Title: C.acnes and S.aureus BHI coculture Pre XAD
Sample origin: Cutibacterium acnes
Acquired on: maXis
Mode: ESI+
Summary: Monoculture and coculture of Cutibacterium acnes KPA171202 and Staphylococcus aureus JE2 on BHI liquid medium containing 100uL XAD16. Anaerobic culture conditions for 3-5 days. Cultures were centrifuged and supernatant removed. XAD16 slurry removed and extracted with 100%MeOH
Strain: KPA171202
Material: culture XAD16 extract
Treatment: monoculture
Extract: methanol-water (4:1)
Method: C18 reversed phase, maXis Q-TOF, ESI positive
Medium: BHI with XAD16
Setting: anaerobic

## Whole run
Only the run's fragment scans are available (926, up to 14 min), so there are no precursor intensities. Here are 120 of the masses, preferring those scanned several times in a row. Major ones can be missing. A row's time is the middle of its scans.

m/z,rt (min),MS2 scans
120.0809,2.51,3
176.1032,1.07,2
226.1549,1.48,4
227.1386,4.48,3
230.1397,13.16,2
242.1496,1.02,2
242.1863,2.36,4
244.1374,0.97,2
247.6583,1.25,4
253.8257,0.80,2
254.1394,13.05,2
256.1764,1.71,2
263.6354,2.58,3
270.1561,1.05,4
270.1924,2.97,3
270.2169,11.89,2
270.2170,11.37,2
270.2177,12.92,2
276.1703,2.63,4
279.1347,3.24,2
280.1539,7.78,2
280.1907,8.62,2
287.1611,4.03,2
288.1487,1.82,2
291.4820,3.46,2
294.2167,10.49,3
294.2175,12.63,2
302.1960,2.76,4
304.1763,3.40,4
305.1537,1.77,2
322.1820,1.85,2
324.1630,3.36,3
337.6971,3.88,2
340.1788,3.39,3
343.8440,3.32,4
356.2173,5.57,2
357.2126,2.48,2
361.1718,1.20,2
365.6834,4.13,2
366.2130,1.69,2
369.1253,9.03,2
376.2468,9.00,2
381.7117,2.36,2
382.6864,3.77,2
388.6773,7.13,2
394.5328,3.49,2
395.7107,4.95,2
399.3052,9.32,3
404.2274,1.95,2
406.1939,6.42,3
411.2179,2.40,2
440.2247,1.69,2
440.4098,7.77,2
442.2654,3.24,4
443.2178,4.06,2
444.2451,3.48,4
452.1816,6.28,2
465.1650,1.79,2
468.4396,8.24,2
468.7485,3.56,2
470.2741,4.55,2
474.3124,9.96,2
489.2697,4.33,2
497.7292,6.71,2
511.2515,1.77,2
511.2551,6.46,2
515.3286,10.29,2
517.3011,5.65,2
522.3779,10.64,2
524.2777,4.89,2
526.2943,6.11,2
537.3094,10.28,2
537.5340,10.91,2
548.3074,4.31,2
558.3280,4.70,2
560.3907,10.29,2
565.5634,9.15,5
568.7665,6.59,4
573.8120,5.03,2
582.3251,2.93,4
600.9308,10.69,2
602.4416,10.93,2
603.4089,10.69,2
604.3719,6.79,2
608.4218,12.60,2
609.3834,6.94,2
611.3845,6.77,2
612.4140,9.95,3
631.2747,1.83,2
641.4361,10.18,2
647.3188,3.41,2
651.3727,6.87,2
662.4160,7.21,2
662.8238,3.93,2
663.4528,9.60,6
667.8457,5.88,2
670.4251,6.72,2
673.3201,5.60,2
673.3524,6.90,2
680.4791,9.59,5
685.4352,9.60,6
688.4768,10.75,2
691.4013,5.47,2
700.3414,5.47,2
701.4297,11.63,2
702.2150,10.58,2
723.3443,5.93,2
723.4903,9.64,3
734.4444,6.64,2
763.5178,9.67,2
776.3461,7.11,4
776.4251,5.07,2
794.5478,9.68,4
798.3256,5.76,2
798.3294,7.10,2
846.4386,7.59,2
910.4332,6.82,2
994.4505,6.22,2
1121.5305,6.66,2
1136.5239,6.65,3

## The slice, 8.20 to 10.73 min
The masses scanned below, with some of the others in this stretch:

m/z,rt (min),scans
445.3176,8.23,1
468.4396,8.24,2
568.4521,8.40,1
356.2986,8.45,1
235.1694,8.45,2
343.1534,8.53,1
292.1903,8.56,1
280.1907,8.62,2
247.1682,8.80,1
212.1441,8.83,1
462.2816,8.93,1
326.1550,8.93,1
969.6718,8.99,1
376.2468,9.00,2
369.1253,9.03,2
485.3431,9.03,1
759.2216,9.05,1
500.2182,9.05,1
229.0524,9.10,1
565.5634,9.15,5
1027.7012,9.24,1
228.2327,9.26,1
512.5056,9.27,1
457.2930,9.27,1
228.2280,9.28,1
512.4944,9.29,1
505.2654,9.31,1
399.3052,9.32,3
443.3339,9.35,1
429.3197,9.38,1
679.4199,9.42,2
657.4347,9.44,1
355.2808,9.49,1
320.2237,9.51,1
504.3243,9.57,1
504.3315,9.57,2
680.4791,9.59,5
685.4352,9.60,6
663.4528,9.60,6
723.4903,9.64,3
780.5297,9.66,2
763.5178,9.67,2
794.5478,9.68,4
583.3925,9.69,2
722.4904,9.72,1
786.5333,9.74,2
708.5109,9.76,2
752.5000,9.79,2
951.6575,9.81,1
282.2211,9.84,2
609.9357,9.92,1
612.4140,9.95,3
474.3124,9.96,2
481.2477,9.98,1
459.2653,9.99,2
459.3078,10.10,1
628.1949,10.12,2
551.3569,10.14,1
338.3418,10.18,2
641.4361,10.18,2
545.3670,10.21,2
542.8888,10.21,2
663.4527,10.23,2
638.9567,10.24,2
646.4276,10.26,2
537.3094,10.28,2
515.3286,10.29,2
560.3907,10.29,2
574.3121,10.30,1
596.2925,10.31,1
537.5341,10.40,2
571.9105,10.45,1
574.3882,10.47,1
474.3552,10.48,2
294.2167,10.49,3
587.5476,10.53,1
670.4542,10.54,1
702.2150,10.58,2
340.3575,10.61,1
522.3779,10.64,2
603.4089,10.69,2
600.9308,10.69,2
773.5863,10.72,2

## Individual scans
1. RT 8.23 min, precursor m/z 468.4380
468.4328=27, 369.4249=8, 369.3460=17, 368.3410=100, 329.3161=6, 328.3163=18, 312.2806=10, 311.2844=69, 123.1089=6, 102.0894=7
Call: Tentative composition C29H58NO3+. A better scan would help confirm this.

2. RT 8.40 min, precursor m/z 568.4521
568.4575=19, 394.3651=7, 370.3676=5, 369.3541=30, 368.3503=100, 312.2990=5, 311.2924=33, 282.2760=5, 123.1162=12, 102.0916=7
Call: Ion C33H62NO6+, likely [M+H]+ of C33H61NO6; structure open. Confidence 0.84.
Peak formulas, by exact mass: 568.4575 C33H62NO6+ (precursor); 394.3651 C25H48NO2+; 370.3676 C23H48NO2+; 368.3503 C23H46NO2+; 311.2924 C20H39O2+; 123.1162 C9H15+; 102.0916 C5H12NO+
Chance of each structure for C33H61NO6 [M+H]+: CCCCCCCCCCCCCCCCCC(=O)OCCN1C(C)(C)CC(OC(=O)CCC(=O)O)CC1(C)C (in silico): 0.21; none of these: 0.79

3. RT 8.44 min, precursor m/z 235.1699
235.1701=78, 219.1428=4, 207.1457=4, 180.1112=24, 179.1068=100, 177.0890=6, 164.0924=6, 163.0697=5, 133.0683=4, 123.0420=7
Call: Ion C15H23O2+, likely [M+H]+ of C15H22O2; structure open. A better scan would help confirm this. Confidence 0.83.
Peak formulas, by exact mass: 235.1701 C15H23O2+ (precursor); 179.1068 C11H15O2+ (loss of C4H8)

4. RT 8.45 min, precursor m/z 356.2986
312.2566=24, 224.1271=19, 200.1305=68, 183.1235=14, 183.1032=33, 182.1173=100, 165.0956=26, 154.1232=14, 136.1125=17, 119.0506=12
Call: Fragments with one fitting formula: 154.1232 C9H16NO+, 136.1125 C9H14N+.

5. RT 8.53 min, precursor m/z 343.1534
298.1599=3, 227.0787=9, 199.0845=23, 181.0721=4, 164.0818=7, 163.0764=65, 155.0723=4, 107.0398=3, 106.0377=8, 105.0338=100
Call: [M+H]+ of C20H22O5; best candidate, uncertain: Di(propylene glycol) dibenzoate, CC(COCC(C)OC(=O)c1ccccc1)OC(=O)c1ccccc1. Confidence 0.57. Class: Benzene and substituted derivatives. A better scan would help confirm this.
Peak formulas, by exact mass: 105.0338 C7H5O+
Chance of each structure for C20H22O5 [M+H]+: Di(propylene glycol) dibenzoate, CC(COCC(C)OC(=O)c1ccccc1)OC(=O)c1ccccc1: 0.57; 2-(2-benzoyloxypropoxy)propyl benzoate, CC(COC(=O)c1ccccc1)OCC(C)OC(=O)c1ccccc1: 0.10; 3-(3-benzoyloxypropoxy)propyl benzoate, O=C(OCCCOCCCOC(=O)c1ccccc1)c1ccccc1: 0.09; 2-(1-benzoyloxypropan-2-yloxy)propyl benzoate, CC(COC(=O)c1ccccc1)OC(C)COC(=O)c1ccccc1: 0.08; none of these: 0.16

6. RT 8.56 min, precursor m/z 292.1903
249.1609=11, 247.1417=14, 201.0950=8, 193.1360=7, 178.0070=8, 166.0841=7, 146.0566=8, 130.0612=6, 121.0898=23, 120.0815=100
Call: [M+H]+ of C17H25NO3; a weak lead is Phe-C8:0, CCCCCCCC(=O)NC(Cc1ccccc1)C(=O)O or something close to it. Confidence 0.51. Class: Carboxylic acids and derivatives.
Peak formulas, by exact mass: 120.0815 C8H10N+
Chance of each structure for C17H25NO3 [M+H]+: Phe-C8:0, CCCCCCCC(=O)NC(Cc1ccccc1)C(=O)O: 0.36; 2-[(3-ethyl-2-methylpentanoyl)amino]-3-phenylpropanoic acid, CCC(CC)C(C)C(=O)NC(Cc1ccccc1)C(=O)O: 0.04; 2-[(3-ethyl-4-methylpentanoyl)amino]-3-phenylpropanoic acid, CCC(CC(=O)NC(Cc1ccccc1)C(=O)O)C(C)C: 0.04; 3-phenyl-2-(2-propan-2-ylpentanoylamino)propanoic acid, CCCC(C(=O)NC(Cc1ccccc1)C(=O)O)C(C)C: 0.04; none of these: 0.52

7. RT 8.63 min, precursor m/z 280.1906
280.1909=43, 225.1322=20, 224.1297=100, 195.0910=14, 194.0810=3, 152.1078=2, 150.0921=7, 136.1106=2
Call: Tentative composition C16H26NO3+. A better scan would help confirm this.

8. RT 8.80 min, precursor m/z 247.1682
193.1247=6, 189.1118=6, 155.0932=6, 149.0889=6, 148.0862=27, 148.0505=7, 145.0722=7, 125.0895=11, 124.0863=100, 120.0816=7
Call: Tentative composition C12H19N6+. The call may need more than this one scan. Confidence 0.63.
Peak formulas, by exact mass: 148.0862 C8H10N3+ (loss of C4H9N3); 124.0863 C6H10N3+; 120.0816 C8H10N+

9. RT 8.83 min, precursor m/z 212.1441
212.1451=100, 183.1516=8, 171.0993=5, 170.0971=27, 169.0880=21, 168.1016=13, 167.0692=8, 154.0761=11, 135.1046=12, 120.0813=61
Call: Mass differences fit C3H6 to 170.0971. Formula candidates: C15H18N+ 0.86. The first would be C15H17N as [M+H]+. If C15H18N+: peaks explained: 170.0971 C12H12N+, 120.0813 C8H10N+.

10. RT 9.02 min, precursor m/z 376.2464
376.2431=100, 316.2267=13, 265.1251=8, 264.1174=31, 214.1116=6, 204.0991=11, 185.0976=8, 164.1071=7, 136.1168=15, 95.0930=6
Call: Tentative composition C20H35NNaO4+. A better scan would help confirm this.

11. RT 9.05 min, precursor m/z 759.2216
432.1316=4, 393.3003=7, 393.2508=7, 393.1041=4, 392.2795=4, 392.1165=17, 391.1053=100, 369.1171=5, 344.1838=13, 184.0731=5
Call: Ion C42H42NaO8P2+, likely [2M+Na]+ of C21H21O4P; structure open. Confidence 0.83. Class: Organic phosphoric acids and derivatives. Another ion of the same compound would help confirm this.

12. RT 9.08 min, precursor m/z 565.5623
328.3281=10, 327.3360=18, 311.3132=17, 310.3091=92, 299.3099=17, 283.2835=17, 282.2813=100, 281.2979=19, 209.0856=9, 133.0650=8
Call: The ion is C36H73N2O2+. A better scan would help confirm this.

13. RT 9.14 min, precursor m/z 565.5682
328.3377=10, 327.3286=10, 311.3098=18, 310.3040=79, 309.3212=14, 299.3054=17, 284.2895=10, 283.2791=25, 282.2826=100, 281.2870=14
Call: The ion is C36H73N2O2+. A better scan would help confirm this. Some main peaks are unassigned, so the spectrum may be mixed.

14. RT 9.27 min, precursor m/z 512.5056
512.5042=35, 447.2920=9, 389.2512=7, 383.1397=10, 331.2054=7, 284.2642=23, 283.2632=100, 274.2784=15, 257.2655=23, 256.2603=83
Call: The ion is C32H66NO3+. A better scan would help confirm this. Some main peaks are unassigned, so the spectrum may be mixed.

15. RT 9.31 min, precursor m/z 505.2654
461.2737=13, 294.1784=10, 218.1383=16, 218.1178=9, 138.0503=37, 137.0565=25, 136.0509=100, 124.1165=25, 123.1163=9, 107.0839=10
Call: Tentative composition C25H37N4O7+. The call may need more than this one scan. Confidence 0.59.
Peak formulas, by exact mass: 461.2737 C24H37N4O5+ (loss of CO2); 218.1383 C10H20NO4+; 218.1178 C13H16NO2+; 136.0509 C6H6N3O+; 123.1163 C9H15+

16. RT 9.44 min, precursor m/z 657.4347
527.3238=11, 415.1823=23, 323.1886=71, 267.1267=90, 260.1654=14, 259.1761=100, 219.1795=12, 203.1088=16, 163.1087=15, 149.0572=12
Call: Tentative composition C39H61O8+. A better scan would help confirm this. Some main peaks are unassigned, so the spectrum may be mixed.

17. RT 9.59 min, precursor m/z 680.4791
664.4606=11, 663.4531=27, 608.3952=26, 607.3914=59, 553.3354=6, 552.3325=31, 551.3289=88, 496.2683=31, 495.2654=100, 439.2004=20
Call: [M+NH4]+ of C42H63O4P, probably Tris(2,4-di-tert-butylphenyl)phosphate, CC(C)(C)c1ccc(OP(=O)(Oc2ccc(C(C)(C)C)cc2C(C)(C)C)Oc2ccc(C(C)(C)C)cc2C(C)(C)C)c(C(C)(C)C)c1. Confidence 0.80. Class: Organic phosphoric acids and derivatives.
Peak formulas, by exact mass: 664.4606 C42H65O4P+•; 663.4531 C42H64O4P+ (loss of NH3); 607.3914 C38H56O4P+ (loss of C4H11N); 551.3289 C34H48O4P+; 495.2654 C30H40O4P+; 439.2004 C26H32O4P+
Chance of each structure for C42H63O4P [M+NH4]+: Tris(2,4-di-tert-butylphenyl)phosphate, CC(C)(C)c1ccc(OP(=O)(Oc2ccc(C(C)(C)C)cc2C(C)(C)C)Oc2ccc(C(C)(C)C)cc2C(C)(C)C)c(C(C)(C)C)c1: 0.80; none of these: 0.20

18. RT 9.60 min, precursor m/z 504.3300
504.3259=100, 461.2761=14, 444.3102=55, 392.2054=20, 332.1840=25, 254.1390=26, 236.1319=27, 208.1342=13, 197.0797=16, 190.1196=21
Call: Tentative composition C27H47NNaO6+. Confidence 0.61.
Peak formulas, by exact mass: 504.3259 C27H47NNaO6+ (precursor); 461.2761 C24H40NNaO6+•; 392.2054 C19H31NNaO6+; 332.1840 C17H27NNaO4+; 254.1390 C13H20NO4+; 208.1342 C12H18NO2+; 197.0797 C10H13O4+; 190.1196 C10H17NNaO+

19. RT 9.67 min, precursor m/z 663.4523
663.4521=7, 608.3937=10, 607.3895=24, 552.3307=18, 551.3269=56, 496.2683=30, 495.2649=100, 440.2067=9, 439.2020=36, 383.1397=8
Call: Appears at about the same time as scan 17, and together they fit one molecule, C42H63O4P, as [M+NH4]+ there and [M+H]+ here. Tris(2,4-di-tert-butylphenyl)phosphate, C42H63O4P, [M+H]+, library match (level 2). SMILES CC(C)(C)c1ccc(OP(=O)(Oc2ccc(C(C)(C)C)cc2C(C)(C)C)Oc2ccc(C(C)(C)C)cc2C(C)(C)C)c(C(C)(C)C)c1. Class: Organic acids and derivatives > Organic phosphoric acids and derivatives.
Peak formulas, by exact mass: 663.4521 C42H64O4P+ (precursor); 607.3895 C38H56O4P+ (loss of C4H8); 551.3269 C34H48O4P+; 495.2649 C30H40O4P+; 439.2020 C26H32O4P+; 383.1397 C22H24O4P+

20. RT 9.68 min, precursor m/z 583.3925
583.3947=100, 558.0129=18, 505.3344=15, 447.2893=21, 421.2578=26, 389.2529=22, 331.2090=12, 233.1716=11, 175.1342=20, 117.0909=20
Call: Not annotated.

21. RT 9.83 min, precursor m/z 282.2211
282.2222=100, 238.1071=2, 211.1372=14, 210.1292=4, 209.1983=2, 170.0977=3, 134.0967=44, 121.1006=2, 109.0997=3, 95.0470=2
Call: Ion C20H28N+, likely [M+H]+ of C20H27N; structure open. A better scan would help confirm this. Confidence 0.75.
Peak formulas, by exact mass: 282.2222 C20H28N+ (precursor); 134.0967 C9H12N+; 121.1006 C9H13+

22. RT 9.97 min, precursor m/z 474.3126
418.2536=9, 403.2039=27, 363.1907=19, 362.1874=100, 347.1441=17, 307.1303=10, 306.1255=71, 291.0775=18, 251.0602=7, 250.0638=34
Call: Ion C28H45NO3P+, likely [M+H]+ of C28H44NO3P; structure open. A better scan would help confirm this. Confidence 0.71.
Peak formulas, by exact mass: 362.1874 C20H29NO3P+; 306.1255 C16H21NO3P+
Chance of each structure for C28H44NO3P [M+H]+: CC(C)(C)c1ccc(OP(N)(=O)Oc2ccc(C(C)(C)C)cc2C(C)(C)C)c(C(C)(C)C)c1 (in silico): 0.11; none of these: 0.89

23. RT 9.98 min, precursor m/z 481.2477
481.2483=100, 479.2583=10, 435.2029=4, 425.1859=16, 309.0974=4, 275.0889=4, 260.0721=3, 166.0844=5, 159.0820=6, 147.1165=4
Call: Mass differences fit C4H8 to 425.1859. Fragments with one fitting formula: 147.1165 C11H15+.

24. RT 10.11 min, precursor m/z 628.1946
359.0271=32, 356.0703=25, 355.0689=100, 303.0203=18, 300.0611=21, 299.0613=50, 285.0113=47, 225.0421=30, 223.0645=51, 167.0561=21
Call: Likely siloxane background ion. Confidence 0.95.

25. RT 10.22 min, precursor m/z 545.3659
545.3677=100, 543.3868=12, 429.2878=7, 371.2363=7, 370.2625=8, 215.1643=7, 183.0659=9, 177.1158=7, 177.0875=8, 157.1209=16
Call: Tentative composition C27H54NaO9+. Another ion of the same compound would help confirm this.

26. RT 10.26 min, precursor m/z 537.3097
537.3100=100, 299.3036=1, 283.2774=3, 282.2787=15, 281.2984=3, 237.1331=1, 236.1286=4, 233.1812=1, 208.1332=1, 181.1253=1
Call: Tentative composition C31H47NaO4P+. Another ion of the same compound would help confirm this.

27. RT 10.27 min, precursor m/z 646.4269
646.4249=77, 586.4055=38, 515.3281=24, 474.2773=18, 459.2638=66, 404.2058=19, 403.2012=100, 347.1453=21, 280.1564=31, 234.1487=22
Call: Tentative composition C35H61NNaO8+. A better scan would help confirm this.

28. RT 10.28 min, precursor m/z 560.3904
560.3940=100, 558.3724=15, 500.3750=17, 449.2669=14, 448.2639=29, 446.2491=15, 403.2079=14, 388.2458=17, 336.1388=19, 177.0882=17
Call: Ion C31H55NNaO6+, likely [M+Na]+ of C31H55NO6; structure open. A better scan would help confirm this. Confidence 0.78.
Peak formulas, by exact mass: 560.3940 C31H55NNaO6+ (precursor); 500.3750 C31H50NO4+; 448.2639 C23H39NNaO6+; 446.2491 C23H37NNaO6+; 403.2079 C21H32NaO6+; 388.2458 C21H35NNaO4+; 177.0882 C9H14NaO2+

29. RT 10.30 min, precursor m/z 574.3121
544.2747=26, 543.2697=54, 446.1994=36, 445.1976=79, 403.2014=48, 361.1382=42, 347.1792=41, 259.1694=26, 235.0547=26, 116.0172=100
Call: Mass differences fit CH5N to 543.2697.

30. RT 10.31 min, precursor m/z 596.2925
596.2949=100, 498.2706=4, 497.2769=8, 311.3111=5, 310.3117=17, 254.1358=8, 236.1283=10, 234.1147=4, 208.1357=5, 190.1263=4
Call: No annotation.

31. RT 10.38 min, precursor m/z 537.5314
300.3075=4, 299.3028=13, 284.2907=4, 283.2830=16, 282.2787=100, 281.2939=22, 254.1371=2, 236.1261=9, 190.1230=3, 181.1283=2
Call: [M+H]+ of C34H68N2O2; a weak lead is N-[2-(hexadecanoylamino)ethyl]hexadecanamide, CCCCCCCCCCCCCCCC(=O)NCCNC(=O)CCCCCCCCCCCCCCC or something close to it. A better scan would help confirm this. Confidence 0.61.
Peak formulas, by exact mass: 282.2787 C18H36NO+; 281.2939 C18H37N2+

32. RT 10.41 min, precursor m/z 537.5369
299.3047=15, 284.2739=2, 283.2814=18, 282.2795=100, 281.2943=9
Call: [M+H]+ of C34H68N2O2; a weak lead is N-[2-(hexadecanoylamino)ethyl]hexadecanamide, CCCCCCCCCCCCCCCC(=O)NCCNC(=O)CCCCCCCCCCCCCCC or something close to it. Confidence 0.67. Class: Fatty Acyls.
Peak formulas, by exact mass: 299.3047 C18H39N2O+; 282.2795 C18H36NO+; 281.2943 C18H37N2+

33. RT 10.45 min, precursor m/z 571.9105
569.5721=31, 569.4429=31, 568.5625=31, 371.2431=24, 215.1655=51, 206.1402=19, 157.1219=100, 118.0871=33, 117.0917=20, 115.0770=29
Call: Fragments with one fitting formula: 118.0871 C5H12NO2+, 117.0917 C6H13O2+.

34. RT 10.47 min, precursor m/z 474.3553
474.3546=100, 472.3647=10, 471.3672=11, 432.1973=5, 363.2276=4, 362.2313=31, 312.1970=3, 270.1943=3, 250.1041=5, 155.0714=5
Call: Tentative composition C29H48NO4+. A better scan would help confirm this.

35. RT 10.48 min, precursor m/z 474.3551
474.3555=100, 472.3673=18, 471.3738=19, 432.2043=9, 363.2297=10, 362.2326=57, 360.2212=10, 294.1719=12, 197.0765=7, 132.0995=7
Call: Tentative composition C29H48NO4+. A better scan would help confirm this.

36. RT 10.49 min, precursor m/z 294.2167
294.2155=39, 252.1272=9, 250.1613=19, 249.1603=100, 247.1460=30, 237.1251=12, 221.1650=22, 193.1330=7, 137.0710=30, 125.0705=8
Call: Tentative composition C16H28N3O2+. Confidence 0.70.
Peak formulas, by exact mass: 294.2155 C16H28N3O2+ (precursor); 249.1603 C14H21N2O2+ (loss of C2H7N); 221.1650 C13H21N2O+ (loss of C3H7NO); 193.1330 C11H17N2O+; 137.0710 C7H9N2O+; 125.0705 C6H9N2O+

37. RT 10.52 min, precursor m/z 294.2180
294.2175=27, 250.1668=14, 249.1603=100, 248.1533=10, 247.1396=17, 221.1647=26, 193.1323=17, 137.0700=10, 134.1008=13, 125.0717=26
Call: Tentative composition C16H28N3O2+. A better scan would help confirm this. Confidence 0.65.
Peak formulas, by exact mass: 294.2175 C16H28N3O2+ (precursor); 250.1668 C14H22N2O2+•; 249.1603 C14H21N2O2+ (loss of C2H7N); 221.1647 C13H21N2O+ (loss of C3H7NO); 193.1323 C11H17N2O+; 137.0700 C7H9N2O+; 125.0717 C6H9N2O+

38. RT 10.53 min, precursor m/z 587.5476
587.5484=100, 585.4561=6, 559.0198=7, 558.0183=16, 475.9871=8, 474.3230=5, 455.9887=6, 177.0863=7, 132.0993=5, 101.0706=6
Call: Tentative composition C36H72N2NaO2+. Another ion of the same compound would help confirm this.

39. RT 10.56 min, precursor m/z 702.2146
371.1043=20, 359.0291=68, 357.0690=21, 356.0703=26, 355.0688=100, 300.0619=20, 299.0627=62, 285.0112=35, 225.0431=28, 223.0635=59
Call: Likely siloxane background ion. Confidence 0.95.

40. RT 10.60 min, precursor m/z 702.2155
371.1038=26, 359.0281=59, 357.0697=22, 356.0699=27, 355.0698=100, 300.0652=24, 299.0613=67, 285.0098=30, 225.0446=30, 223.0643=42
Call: Likely siloxane background ion. Confidence 0.95.

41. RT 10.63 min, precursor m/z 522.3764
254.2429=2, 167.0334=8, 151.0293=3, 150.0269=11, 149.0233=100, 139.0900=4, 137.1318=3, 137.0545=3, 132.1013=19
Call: Tentative composition C30H52NO6+. Confidence 0.52.
Peak formulas, by exact mass: 167.0334 C8H7O4+; 149.0233 C8H5O3+; 132.1013 C6H14NO2+

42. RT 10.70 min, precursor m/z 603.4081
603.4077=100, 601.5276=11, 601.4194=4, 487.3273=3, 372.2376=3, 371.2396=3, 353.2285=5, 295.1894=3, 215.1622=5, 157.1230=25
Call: Tentative composition C30H60NaO10+. Confidence 0.63.
Peak formulas, by exact mass: 603.4077 C30H60NaO10+ (precursor); 371.2396 C18H36NaO6+; 353.2285 C18H34NaO5+; 157.1230 C9H17O2+

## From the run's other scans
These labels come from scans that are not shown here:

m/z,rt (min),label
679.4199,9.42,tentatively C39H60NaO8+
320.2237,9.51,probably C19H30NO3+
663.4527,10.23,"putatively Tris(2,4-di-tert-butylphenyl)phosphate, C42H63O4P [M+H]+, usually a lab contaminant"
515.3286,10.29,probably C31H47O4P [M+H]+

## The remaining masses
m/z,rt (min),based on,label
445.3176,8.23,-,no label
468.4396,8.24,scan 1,tentatively C29H58NO3+
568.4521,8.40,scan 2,probably C33H61NO6 [M+H]+
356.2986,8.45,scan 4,no label
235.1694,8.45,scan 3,probably C15H22O2 [M+H]+
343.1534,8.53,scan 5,"tentatively Di(propylene glycol) dibenzoate, C20H22O5 [M+H]+, usually a lab contaminant"
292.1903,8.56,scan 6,"tentatively Phe-C8:0 or an isomer, C17H25NO3 [M+H]+"
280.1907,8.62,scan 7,tentatively C16H26NO3+
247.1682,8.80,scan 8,tentatively C12H19N6+
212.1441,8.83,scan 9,no label
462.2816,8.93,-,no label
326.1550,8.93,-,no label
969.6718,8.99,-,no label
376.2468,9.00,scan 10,tentatively C20H35NNaO4+
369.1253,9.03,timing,probably [M+H]+ of the molecule that gives 759.2216 (C21H21O4P)
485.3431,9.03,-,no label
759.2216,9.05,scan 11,probably C21H21O4P [2M+Na]+
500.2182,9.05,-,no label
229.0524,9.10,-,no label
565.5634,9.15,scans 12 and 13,probably C36H73N2O2+
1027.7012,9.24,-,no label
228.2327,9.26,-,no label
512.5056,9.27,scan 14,probably C32H66NO3+ (the spectrum may be mixed)
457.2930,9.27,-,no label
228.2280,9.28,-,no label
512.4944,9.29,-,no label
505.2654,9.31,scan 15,tentatively C25H37N4O7+
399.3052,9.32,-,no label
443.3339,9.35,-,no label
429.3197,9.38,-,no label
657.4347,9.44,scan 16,tentatively C39H61O8+ (the spectrum may be mixed)
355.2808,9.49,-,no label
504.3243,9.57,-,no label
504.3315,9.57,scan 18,tentatively C27H47NNaO6+
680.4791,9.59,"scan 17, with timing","probably [M+NH4]+ of the molecule that gives 663.4528 (putatively Tris(2,4-di-tert-butylphenyl)phosphate), usually a lab contaminant"
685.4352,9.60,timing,"probably [M+Na]+ of the molecule that gives 663.4528 (putatively Tris(2,4-di-tert-butylphenyl)phosphate), usually a lab contaminant"
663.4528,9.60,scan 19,"putatively Tris(2,4-di-tert-butylphenyl)phosphate, C42H63O4P [M+H]+, usually a lab contaminant"
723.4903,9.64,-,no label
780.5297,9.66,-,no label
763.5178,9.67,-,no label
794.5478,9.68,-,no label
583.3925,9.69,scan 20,no label
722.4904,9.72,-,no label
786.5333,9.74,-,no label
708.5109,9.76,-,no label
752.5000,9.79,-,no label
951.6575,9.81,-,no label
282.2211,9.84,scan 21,probably C20H27N [M+H]+
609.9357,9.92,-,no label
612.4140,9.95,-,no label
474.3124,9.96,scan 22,probably C28H44NO3P [M+H]+
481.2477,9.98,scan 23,no label
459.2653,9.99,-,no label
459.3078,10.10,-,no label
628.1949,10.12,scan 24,probably a siloxane background ion
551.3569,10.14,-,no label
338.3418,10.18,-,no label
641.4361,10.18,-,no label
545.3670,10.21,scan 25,tentatively C27H54NaO9+
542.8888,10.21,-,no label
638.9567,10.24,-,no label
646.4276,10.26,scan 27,tentatively C35H61NNaO8+
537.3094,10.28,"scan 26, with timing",probably [M+Na]+ of the molecule that gives 515.3286 (C31H47O4P)
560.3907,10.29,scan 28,probably C31H55NO6 [M+Na]+
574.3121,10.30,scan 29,no label
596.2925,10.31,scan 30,no label
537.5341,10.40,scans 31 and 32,"tentatively N-[2-(hexadecanoylamino)ethyl]hexadecanamide or an isomer, C34H68N2O2 [M+H]+, usually a lab contaminant"
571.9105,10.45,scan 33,no label
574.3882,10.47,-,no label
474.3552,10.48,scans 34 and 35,tentatively C29H48NO4+
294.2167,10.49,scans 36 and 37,tentatively C16H28N3O2+
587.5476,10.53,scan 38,tentatively C36H72N2NaO2+
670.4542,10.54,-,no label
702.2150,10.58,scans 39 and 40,probably a siloxane background ion
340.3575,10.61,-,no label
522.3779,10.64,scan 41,tentatively C30H52NO6+
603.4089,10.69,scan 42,tentatively C30H60NaO10+
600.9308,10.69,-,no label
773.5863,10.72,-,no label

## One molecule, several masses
- At 9.05 min, 2 masses probably come from one molecule, C21H21O4P: 759.2216 [2M+Na]+ and 369.1253 [M+H]+.
- At 9.60 min, 3 masses probably come from one molecule, putatively Tris(2,4-di-tert-butylphenyl)phosphate (C42H63O4P), usually a lab contaminant: 663.4528 [M+H]+, 685.4352 [M+Na]+ and 680.4791 [M+NH4]+.
- At 10.29 min, 2 masses probably come from one molecule, C31H47O4P: 515.3286 [M+H]+ and 537.3094 [M+Na]+.